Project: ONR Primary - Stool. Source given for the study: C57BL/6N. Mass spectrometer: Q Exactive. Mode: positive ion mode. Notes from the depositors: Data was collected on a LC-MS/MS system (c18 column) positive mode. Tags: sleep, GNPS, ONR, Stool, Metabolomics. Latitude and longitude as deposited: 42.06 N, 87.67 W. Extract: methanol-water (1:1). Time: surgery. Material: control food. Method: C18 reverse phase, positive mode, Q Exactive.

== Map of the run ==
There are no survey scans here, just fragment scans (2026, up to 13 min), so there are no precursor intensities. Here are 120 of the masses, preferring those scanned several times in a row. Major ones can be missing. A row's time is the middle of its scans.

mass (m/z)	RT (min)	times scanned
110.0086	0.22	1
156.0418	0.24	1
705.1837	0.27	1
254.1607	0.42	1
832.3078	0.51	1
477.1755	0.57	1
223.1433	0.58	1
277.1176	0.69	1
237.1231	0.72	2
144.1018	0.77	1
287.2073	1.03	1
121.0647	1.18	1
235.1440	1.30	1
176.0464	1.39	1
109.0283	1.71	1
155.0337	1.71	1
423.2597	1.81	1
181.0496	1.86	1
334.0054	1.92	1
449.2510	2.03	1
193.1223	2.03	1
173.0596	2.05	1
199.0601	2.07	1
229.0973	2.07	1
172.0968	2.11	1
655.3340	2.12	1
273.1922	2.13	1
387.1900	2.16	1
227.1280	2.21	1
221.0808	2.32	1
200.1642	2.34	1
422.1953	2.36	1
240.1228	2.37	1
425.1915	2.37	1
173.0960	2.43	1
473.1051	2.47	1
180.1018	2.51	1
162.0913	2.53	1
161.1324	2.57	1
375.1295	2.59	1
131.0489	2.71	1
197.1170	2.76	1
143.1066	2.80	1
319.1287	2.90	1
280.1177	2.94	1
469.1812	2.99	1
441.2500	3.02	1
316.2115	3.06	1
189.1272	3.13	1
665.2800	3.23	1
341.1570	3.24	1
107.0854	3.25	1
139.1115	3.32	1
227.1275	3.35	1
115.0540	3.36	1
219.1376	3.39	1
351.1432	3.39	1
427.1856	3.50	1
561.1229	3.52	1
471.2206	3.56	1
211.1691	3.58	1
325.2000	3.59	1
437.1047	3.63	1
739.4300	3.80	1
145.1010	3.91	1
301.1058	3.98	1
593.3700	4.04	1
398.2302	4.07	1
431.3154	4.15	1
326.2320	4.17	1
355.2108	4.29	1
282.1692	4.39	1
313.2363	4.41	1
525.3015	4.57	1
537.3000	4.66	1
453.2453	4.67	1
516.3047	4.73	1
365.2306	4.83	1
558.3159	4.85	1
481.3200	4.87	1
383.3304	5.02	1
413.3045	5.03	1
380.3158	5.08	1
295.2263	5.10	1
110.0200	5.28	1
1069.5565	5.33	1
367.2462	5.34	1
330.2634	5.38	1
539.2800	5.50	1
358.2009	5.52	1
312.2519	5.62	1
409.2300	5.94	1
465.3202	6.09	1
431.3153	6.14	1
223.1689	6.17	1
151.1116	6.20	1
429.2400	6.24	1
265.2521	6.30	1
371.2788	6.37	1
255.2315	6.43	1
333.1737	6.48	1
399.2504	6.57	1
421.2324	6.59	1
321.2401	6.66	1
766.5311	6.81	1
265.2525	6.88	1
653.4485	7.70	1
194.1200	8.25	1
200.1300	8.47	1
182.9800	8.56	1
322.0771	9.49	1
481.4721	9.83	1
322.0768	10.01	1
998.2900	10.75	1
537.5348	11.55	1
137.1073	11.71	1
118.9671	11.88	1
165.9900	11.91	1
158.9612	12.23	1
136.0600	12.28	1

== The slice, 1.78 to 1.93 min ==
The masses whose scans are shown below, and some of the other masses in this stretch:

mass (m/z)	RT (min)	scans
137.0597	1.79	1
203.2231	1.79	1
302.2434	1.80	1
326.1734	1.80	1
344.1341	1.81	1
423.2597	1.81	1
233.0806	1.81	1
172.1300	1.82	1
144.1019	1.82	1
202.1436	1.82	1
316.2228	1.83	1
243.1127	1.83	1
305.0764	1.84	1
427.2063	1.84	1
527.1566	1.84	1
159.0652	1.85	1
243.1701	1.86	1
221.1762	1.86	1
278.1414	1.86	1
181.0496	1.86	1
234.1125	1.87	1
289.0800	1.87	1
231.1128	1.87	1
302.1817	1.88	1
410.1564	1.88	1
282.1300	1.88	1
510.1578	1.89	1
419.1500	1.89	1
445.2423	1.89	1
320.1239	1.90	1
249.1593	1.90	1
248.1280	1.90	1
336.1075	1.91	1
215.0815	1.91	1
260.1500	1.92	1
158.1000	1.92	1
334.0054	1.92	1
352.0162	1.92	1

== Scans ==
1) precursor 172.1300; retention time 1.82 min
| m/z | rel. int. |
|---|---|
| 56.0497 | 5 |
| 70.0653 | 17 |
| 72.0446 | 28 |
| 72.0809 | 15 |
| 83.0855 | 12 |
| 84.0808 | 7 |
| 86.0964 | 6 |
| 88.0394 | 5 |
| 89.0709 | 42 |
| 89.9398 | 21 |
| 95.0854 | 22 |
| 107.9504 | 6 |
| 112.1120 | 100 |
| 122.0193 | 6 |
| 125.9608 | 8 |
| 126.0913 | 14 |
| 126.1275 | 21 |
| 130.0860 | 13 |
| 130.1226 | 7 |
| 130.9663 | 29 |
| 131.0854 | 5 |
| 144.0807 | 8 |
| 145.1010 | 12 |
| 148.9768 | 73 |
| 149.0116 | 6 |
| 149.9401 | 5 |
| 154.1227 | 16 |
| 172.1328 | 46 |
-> C9H18NO2+; most likely C9H17NO2 as [M+H]+. No structure assigned.
Fragment ions:
56.0497 C3H6N+
70.0653 C4H8N+
72.0446 C3H6NO+
72.0809 C4H10N+
83.0855 C6H11+
84.0808 C5H10N+
86.0964 C5H12N+
88.0394 C3H6NO2+
95.0854 C7H11+
112.1120 C7H14N+
126.0913 C7H12NO+
126.1275 C8H16N+
130.0860 C6H12NO2+
130.1226 C7H16NO+
154.1227 C9H16NO+
172.1328 C9H18NO2+ (precursor)

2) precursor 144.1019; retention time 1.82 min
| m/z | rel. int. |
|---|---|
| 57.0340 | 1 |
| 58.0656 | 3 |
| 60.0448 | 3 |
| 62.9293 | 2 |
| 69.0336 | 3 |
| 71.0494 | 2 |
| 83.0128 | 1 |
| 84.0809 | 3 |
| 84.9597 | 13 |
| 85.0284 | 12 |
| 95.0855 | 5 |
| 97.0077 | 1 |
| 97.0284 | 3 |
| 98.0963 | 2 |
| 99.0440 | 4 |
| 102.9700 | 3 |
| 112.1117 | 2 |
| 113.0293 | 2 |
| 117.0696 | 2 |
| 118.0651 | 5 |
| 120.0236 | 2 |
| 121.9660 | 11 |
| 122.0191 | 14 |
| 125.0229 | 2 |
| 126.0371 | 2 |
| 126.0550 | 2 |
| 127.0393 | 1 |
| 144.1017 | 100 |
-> Best ion formula, uncertain: C7H14NO2+. This spectrum alone may not be enough to confirm it.

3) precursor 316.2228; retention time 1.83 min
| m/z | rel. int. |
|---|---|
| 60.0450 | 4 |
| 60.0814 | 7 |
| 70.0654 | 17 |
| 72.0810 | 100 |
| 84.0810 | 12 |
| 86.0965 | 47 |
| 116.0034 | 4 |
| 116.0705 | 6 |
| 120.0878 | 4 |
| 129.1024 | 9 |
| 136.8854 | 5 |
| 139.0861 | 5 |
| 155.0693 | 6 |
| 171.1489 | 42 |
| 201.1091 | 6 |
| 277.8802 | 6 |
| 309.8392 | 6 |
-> C15H30N3O4+; most likely C15H29N3O4 as [M+H]+. No structure assigned.
Fragment ions:
60.0450 C2H6NO+
60.0814 C3H10N+
70.0654 C4H8N+
72.0810 C4H10N+
84.0810 C5H10N+
86.0965 C5H12N+
116.0705 C5H10NO2+
129.1024 C6H13N2O+
139.0861 C7H11N2O+
155.0693 C8H11O3+
171.1489 C9H19N2O+
Structure candidates for C15H29N3O4 [M+H]+, most likely first:
CC(C)C(N)C(=O)NC(C(=O)NC(C(=O)O)C(C)C)C(C)C: 0.25
other: 0.75

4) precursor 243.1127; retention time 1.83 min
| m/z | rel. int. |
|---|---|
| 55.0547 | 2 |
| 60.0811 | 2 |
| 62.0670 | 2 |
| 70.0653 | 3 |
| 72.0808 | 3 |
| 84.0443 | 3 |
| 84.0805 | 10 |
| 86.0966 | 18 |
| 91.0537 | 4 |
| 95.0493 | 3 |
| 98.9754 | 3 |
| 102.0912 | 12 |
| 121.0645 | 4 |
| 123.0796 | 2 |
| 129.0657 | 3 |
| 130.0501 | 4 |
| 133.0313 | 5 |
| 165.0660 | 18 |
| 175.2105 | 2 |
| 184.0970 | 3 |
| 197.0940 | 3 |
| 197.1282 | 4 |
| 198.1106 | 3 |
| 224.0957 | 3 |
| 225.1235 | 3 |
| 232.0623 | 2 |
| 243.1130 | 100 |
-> Losses from the precursor: C6H6 to 165.0660. Small ions: 121.0645 C8H9O+, 102.0912 C5H12NO+, 95.0493 C6H7O+, 91.0537 C7H7+, 86.0966 C5H12N+, 84.0805 C5H10N+, 84.0443 C4H6NO+, 72.0808 C4H10N+, 70.0653 C4H8N+, 60.0811 C3H10N+, 55.0547 C4H7+. Commonly read as 91.0537 (benzyl or tropylium), 86.0966 (leucine or isoleucine immonium), 84.0805 (lysine or pipecolate immonium), though other structures fit. Ranked ion formulas (unconfirmed): C14H15N2O2+, score 0.48. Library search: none.

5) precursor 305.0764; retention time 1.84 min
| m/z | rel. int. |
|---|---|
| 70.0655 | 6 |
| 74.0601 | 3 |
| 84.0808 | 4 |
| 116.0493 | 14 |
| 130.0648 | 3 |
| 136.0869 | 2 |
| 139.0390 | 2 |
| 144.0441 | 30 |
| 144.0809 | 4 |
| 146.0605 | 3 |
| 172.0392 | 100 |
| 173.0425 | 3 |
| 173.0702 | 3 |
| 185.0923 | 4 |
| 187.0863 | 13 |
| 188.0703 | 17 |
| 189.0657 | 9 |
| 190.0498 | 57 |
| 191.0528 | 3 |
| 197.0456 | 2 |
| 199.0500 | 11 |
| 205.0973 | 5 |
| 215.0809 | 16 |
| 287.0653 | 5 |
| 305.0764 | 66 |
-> C14H13N2O6+; most likely C14H12N2O6 as [M+H]+. No structure assigned.
Fragment ions:
70.0655 C4H8N+
116.0493 C8H6N+
144.0441 C9H6NO+
172.0392 C10H6NO2+
187.0863 C11H11N2O+
188.0703 C11H10NO2+
189.0657 C10H9N2O2+
190.0498 C10H8NO3+
199.0500 C11H7N2O2+
205.0973 C11H13N2O2+
215.0809 C12H11N2O2+
287.0653 C14H11N2O5+
305.0764 C14H13N2O6+ (precursor)
Structure candidates for C14H12N2O6 [M+H]+, most likely first:
2-(2-oxo-1,2-dihydroquinoline-4-carboxamido)succinic acid, O=C(O)CC(NC(=O)c1cc(O)nc2ccccc12)C(=O)O: 0.14
other: 0.86

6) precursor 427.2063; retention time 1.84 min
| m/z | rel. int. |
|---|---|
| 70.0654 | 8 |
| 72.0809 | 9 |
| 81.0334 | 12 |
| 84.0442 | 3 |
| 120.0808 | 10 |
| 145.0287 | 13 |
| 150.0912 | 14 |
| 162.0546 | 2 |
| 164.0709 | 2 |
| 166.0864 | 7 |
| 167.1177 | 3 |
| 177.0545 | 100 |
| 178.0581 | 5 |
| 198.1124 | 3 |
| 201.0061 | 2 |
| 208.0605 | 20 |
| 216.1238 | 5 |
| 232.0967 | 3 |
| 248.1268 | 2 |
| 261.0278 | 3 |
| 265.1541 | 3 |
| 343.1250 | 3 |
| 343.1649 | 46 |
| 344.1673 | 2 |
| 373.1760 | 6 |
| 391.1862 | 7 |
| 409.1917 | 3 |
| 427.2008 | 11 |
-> C20H31N2O8+; most likely C20H30N2O8 as [M+H]+. No structure assigned.
Fragment ions:
70.0654 C4H8N+
72.0809 C4H10N+
81.0334 C5H5O+
120.0808 C8H10N+
145.0287 C9H5O2+
150.0912 C9H12NO+
166.0864 C9H12NO2+
177.0545 C10H9O3+
208.0605 C10H10NO4+
216.1238 C10H18NO4+
343.1649 C19H23N2O4+
373.1760 C20H25N2O5+
391.1862 C20H27N2O6+
Structure candidates for C20H30N2O8 [M+H]+, most likely first:
COc1cc(C=CC(=O)NCCCCNCC(=O)C(O)C(O)C(O)CO)ccc1O (in silico): 0.18
other: 0.82

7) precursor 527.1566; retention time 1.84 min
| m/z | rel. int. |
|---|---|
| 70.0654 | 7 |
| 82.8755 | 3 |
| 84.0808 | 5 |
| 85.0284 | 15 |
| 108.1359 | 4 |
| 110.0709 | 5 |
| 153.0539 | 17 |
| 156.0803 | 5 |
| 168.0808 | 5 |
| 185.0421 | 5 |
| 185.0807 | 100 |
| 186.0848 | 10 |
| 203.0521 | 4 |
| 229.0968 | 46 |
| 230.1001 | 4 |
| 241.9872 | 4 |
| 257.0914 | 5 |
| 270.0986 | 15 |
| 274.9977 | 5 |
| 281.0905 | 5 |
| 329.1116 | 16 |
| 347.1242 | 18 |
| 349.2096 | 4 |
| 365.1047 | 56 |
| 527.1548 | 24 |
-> Losses from the precursor: C6H10O5 to 365.1047. Small ions: 85.0284 C4H5O2+, 70.0654 C4H8N+. Formula: undetermined. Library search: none.

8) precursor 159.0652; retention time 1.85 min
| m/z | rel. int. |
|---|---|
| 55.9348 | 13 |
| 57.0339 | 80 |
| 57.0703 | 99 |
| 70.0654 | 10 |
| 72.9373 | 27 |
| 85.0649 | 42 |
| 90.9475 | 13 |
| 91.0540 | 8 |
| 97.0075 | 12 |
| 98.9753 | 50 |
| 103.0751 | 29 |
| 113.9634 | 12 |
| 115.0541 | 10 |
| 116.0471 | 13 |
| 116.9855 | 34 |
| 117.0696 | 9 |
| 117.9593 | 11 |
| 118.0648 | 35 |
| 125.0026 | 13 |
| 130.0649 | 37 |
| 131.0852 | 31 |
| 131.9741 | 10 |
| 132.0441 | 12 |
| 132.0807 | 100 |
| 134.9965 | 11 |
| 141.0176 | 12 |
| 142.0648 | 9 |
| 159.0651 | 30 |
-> Losses from the precursor: C2H2O3 to 85.0649. Small ions: 103.0751 C5H11O2+, 91.0540 C7H7+, 85.0649 C5H9O+, 57.0703 C4H9+, 57.0339 C3H5O+. Formula: undetermined. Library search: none.

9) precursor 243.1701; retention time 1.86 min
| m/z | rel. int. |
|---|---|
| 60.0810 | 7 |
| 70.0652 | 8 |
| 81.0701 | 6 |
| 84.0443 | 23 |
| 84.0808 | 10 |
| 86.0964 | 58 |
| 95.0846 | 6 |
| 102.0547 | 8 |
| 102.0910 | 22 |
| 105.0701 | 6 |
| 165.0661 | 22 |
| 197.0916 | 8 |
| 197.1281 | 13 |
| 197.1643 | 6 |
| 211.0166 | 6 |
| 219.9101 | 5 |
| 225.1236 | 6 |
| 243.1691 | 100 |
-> Best ion formula, uncertain: C12H23N2O3+. Class: Carboxylic acids and derivatives.
Fragment ions:
60.0810 C3H10N+
70.0652 C4H8N+
81.0701 C6H9+
84.0443 C4H6NO+
84.0808 C5H10N+
86.0964 C5H12N+
95.0846 C7H11+
102.0547 C4H8NO2+
102.0910 C5H12NO+
105.0701 C8H9+
197.1281 C10H17N2O2+
197.1643 C11H21N2O+
243.1691 C12H23N2O3+ (precursor)

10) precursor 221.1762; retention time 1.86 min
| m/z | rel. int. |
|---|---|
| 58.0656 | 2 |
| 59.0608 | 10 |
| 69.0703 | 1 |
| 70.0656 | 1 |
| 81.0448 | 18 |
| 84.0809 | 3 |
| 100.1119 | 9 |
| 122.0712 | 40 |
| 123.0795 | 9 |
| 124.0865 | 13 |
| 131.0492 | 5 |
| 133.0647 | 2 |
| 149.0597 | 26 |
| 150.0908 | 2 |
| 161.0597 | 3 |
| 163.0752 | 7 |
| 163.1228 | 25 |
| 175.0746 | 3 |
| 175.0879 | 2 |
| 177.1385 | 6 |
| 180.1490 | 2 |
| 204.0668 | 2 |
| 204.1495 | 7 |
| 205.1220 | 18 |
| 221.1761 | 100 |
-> Losses from the precursor: NH3 to 204.1495. Small ions: 163.1228 C10H15N2+, 124.0865 C6H10N3+, 122.0712 C6H8N3+, 100.1119 C6H14N+, 84.0809 C5H10N+, 81.0448 C4H5N2+, 59.0608 C2H7N2+. Formula: undetermined. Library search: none.

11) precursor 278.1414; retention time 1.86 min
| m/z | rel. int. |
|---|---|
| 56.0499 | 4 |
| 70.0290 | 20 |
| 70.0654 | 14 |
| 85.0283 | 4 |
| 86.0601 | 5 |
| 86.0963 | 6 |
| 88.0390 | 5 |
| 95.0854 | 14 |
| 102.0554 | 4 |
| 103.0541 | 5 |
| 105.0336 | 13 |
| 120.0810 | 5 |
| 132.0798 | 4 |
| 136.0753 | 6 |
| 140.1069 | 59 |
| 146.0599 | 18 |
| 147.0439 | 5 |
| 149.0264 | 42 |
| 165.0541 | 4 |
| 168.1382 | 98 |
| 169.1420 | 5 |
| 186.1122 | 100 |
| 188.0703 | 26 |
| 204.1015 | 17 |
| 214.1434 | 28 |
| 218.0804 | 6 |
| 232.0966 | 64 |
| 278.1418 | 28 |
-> Small ions: 168.1382 C10H18NO+, 140.1069 C8H14NO+, 95.0854 C7H11+, 88.0390 C3H6NO2+, 86.0963 C5H12N+, 70.0654 C4H8N+, 70.0290 C3H4NO+. Formula: undetermined. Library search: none.

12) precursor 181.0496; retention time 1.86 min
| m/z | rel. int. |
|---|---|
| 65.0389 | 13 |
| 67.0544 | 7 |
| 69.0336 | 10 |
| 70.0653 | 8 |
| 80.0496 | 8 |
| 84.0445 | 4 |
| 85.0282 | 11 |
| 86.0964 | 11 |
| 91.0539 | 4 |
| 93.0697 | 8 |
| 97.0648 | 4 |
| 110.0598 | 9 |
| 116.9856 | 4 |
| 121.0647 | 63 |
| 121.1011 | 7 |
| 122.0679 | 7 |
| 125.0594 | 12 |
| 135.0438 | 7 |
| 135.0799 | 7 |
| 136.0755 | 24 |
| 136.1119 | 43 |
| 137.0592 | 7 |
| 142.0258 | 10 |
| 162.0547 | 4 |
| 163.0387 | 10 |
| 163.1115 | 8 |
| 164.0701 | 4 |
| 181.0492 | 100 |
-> Losses from the precursor: H2O to 163.0387, CO2 to 137.0592, CH2O2 to 135.0438. Small ions: 125.0594 C7H9O2+, 121.0647 C8H9O+, 93.0697 C7H9+, 91.0539 C7H7+, 85.0282 C4H5O2+, 69.0336 C4H5O+, 67.0544 C5H7+, 65.0389 C5H5+. Formula: undetermined. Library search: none.

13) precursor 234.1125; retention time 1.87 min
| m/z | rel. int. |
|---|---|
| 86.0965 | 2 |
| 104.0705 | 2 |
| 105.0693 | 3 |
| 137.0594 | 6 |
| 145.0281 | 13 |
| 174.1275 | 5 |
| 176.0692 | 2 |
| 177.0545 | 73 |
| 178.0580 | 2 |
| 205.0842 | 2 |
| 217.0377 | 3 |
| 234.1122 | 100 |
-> Composition C13H16NO3+; not identified further.
Fragment ions:
105.0693 C8H9+
137.0594 C8H9O2+
145.0281 C9H5O2+
177.0545 C10H9O3+
234.1122 C13H16NO3+ (precursor)

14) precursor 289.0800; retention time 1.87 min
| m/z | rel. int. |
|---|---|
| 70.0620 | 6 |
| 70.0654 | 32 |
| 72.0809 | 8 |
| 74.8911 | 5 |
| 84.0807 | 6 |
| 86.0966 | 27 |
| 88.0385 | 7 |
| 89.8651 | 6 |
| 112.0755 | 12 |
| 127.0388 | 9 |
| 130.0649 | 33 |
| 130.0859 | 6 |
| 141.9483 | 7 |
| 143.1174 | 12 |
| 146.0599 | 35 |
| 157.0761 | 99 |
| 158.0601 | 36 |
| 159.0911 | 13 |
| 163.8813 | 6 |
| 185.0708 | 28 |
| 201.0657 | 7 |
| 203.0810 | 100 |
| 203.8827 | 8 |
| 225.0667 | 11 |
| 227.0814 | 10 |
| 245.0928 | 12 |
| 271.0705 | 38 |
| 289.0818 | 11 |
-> Best ion formula, uncertain: C14H13N2O5+.
Fragment ions:
70.0654 C4H8N+
88.0385 C3H6NO2+
127.0388 C6H7O3+
130.0649 C9H8N+
146.0599 C9H8NO+
157.0761 C10H9N2+
158.0601 C10H8NO+
159.0911 C10H11N2+
185.0708 C11H9N2O+
201.0657 C11H9N2O2+
203.0810 C11H11N2O2+
225.0667 C13H9N2O2+
227.0814 C13H11N2O2+
245.0928 C13H13N2O3+
271.0705 C14H11N2O4+
289.0818 C14H13N2O5+ (precursor)

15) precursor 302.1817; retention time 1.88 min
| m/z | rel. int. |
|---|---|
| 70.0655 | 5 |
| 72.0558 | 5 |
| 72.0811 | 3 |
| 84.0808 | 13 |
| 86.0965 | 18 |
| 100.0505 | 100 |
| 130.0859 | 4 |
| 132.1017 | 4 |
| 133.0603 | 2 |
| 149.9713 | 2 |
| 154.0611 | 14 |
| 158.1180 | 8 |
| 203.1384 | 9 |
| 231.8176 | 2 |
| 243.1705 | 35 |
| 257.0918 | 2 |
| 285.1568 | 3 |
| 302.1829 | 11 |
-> Best ion formula, uncertain: C12H24N5O4+.
Fragment ions:
70.0655 C4H8N+
84.0808 C5H10N+
86.0965 C5H12N+
100.0505 C3H6N3O+
132.1017 C6H14NO2+
154.0611 C6H8N3O2+
158.1180 C8H16NO2+
203.1384 C9H19N2O3+
302.1829 C12H24N5O4+ (precursor)

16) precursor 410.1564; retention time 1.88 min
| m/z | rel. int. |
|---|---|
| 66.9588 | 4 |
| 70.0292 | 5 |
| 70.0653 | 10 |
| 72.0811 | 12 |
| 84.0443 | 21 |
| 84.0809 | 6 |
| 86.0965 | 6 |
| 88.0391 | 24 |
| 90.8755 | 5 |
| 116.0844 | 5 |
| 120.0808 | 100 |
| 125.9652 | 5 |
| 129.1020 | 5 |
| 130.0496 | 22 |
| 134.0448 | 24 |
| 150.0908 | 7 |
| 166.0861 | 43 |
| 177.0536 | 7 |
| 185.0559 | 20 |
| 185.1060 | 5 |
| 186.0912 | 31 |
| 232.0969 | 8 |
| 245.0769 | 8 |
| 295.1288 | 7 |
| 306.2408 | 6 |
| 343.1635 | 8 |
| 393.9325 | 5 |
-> C18H24N3O8+; most likely C18H23N3O8 as [M+H]+. No structure assigned.
Fragment ions:
70.0292 C3H4NO+
70.0653 C4H8N+
72.0811 C4H10N+
84.0443 C4H6NO+
84.0809 C5H10N+
86.0965 C5H12N+
88.0391 C3H6NO2+
120.0808 C8H10N+
129.1020 C6H13N2O+
130.0496 C5H8NO3+
134.0448 C4H8NO4+
150.0908 C9H12NO+
166.0861 C9H12NO2+
177.0536 C10H9O3+
185.0559 C7H9N2O4+
186.0912 C12H12NO+
232.0969 C13H14NO3+
245.0769 C9H13N2O6+
295.1288 C14H19N2O5+
Structure candidates for C18H23N3O8 [M+H]+, most likely first:
NC(CC(=O)O)C(=O)NC(CCC(=O)NC(Cc1ccccc1)C(=O)O)C(=O)O (in silico): 0.11
other: 0.89

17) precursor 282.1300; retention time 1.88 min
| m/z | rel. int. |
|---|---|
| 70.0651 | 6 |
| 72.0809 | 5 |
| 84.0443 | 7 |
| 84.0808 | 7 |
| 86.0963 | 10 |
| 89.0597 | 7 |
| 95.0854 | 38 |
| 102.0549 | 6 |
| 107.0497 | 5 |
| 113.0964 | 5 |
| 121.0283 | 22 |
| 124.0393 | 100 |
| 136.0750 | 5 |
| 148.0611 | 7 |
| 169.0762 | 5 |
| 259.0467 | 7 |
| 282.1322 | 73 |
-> Small ions: 113.0964 C7H13O+, 102.0549 C4H8NO2+, 95.0854 C7H11+, 89.0597 C4H9O2+, 86.0963 C5H12N+, 84.0808 C5H10N+, 84.0443 C4H6NO+, 70.0651 C4H8N+. Formula: undetermined. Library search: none.

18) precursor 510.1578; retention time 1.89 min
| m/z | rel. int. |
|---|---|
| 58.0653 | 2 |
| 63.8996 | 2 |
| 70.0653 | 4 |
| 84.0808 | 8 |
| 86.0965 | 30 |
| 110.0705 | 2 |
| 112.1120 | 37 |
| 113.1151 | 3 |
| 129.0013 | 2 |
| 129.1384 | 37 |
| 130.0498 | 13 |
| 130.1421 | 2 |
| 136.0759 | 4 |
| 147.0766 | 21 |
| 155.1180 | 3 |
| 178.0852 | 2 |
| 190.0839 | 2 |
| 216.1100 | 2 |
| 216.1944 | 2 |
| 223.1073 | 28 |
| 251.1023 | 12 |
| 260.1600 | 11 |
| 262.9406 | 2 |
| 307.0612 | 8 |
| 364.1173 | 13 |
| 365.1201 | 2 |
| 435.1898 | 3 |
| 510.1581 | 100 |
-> Small ions: 155.1180 C8H15N2O+, 147.0766 C5H11N2O3+, 136.0759 C8H10NO+, 130.0498 C5H8NO3+, 129.1384 C7H17N2+, 112.1120 C7H14N+, 110.0705 C5H8N3+, 86.0965 C5H12N+, 84.0808 C5H10N+, 70.0653 C4H8N+. Commonly read as 86.0965 (leucine or isoleucine immonium), 84.0808 (lysine or pipecolate immonium), though other structures fit. Formula: undetermined. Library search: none.

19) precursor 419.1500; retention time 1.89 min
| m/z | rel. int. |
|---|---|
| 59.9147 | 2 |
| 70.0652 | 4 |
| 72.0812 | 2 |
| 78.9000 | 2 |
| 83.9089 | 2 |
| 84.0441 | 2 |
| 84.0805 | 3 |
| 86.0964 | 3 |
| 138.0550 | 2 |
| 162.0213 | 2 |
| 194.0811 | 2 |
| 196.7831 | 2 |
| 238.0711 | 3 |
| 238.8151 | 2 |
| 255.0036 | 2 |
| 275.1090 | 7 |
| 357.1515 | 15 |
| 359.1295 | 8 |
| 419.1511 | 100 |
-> Losses from the precursor: C2H4O2 to 359.1295. Small ions: 138.0550 C7H8NO2+, 86.0964 C5H12N+, 84.0805 C5H10N+, 84.0441 C4H6NO+, 72.0812 C4H10N+, 70.0652 C4H8N+. Commonly read as 86.0964 (leucine or isoleucine immonium), 84.0805 (lysine or pipecolate immonium), 84.0441 (glutamate or glutamine fragment), though other structures fit. Formula: undetermined. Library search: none.

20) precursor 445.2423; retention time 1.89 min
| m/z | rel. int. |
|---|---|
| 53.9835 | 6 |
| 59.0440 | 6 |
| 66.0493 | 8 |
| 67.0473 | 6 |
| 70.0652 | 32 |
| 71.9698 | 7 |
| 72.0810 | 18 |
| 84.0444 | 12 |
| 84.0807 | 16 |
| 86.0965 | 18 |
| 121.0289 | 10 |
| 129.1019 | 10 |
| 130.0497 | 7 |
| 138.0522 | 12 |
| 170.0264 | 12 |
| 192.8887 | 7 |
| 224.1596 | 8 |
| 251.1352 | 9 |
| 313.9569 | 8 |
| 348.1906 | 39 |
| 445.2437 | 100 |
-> Best ion formula, uncertain: C21H34N4NaO5+. Another ion of the same compound would help confirm this.
Fragment ions:
70.0652 C4H8N+
72.0810 C4H10N+
84.0444 C4H6NO+
84.0807 C5H10N+
86.0965 C5H12N+
121.0289 C7H5O2+
129.1019 C6H13N2O+
130.0497 C5H8NO3+
138.0522 C5H9NNaO2+
224.1596 C8H22N3O4+
251.1352 C8H19N4O5+
445.2437 C21H34N4NaO5+ (precursor)

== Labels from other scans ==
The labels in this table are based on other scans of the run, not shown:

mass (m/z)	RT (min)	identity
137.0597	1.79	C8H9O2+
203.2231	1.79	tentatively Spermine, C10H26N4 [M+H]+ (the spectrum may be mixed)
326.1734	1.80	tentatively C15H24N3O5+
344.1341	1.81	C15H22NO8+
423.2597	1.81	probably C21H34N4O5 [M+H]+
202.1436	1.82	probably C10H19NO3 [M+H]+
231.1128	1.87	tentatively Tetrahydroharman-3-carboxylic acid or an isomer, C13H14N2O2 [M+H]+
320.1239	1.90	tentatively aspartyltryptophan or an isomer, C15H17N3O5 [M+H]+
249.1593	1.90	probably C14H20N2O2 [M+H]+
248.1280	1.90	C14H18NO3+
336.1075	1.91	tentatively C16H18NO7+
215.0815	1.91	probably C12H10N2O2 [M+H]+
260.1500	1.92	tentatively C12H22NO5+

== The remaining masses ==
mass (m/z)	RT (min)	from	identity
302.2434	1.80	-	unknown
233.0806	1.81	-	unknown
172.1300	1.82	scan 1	probably C9H17NO2 [M+H]+
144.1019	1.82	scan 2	tentatively C7H14NO2+
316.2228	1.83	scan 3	probably C15H29N3O4 [M+H]+
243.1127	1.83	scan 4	unknown
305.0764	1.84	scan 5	probably C14H12N2O6 [M+H]+
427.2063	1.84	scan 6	probably C20H30N2O8 [M+H]+
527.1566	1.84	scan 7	unknown
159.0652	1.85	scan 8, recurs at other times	unknown (perhaps background, or a peak's tail)
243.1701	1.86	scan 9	tentatively C12H23N2O3+
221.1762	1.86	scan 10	unknown
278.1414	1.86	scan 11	unknown
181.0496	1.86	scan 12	unknown
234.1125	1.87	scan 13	C13H16NO3+
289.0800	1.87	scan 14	tentatively C14H13N2O5+
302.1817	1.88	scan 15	tentatively C12H24N5O4+
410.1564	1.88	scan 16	probably C18H23N3O8 [M+H]+
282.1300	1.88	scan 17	unknown
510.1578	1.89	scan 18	unknown
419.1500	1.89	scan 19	unknown
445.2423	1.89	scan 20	tentatively C21H34N4NaO5+
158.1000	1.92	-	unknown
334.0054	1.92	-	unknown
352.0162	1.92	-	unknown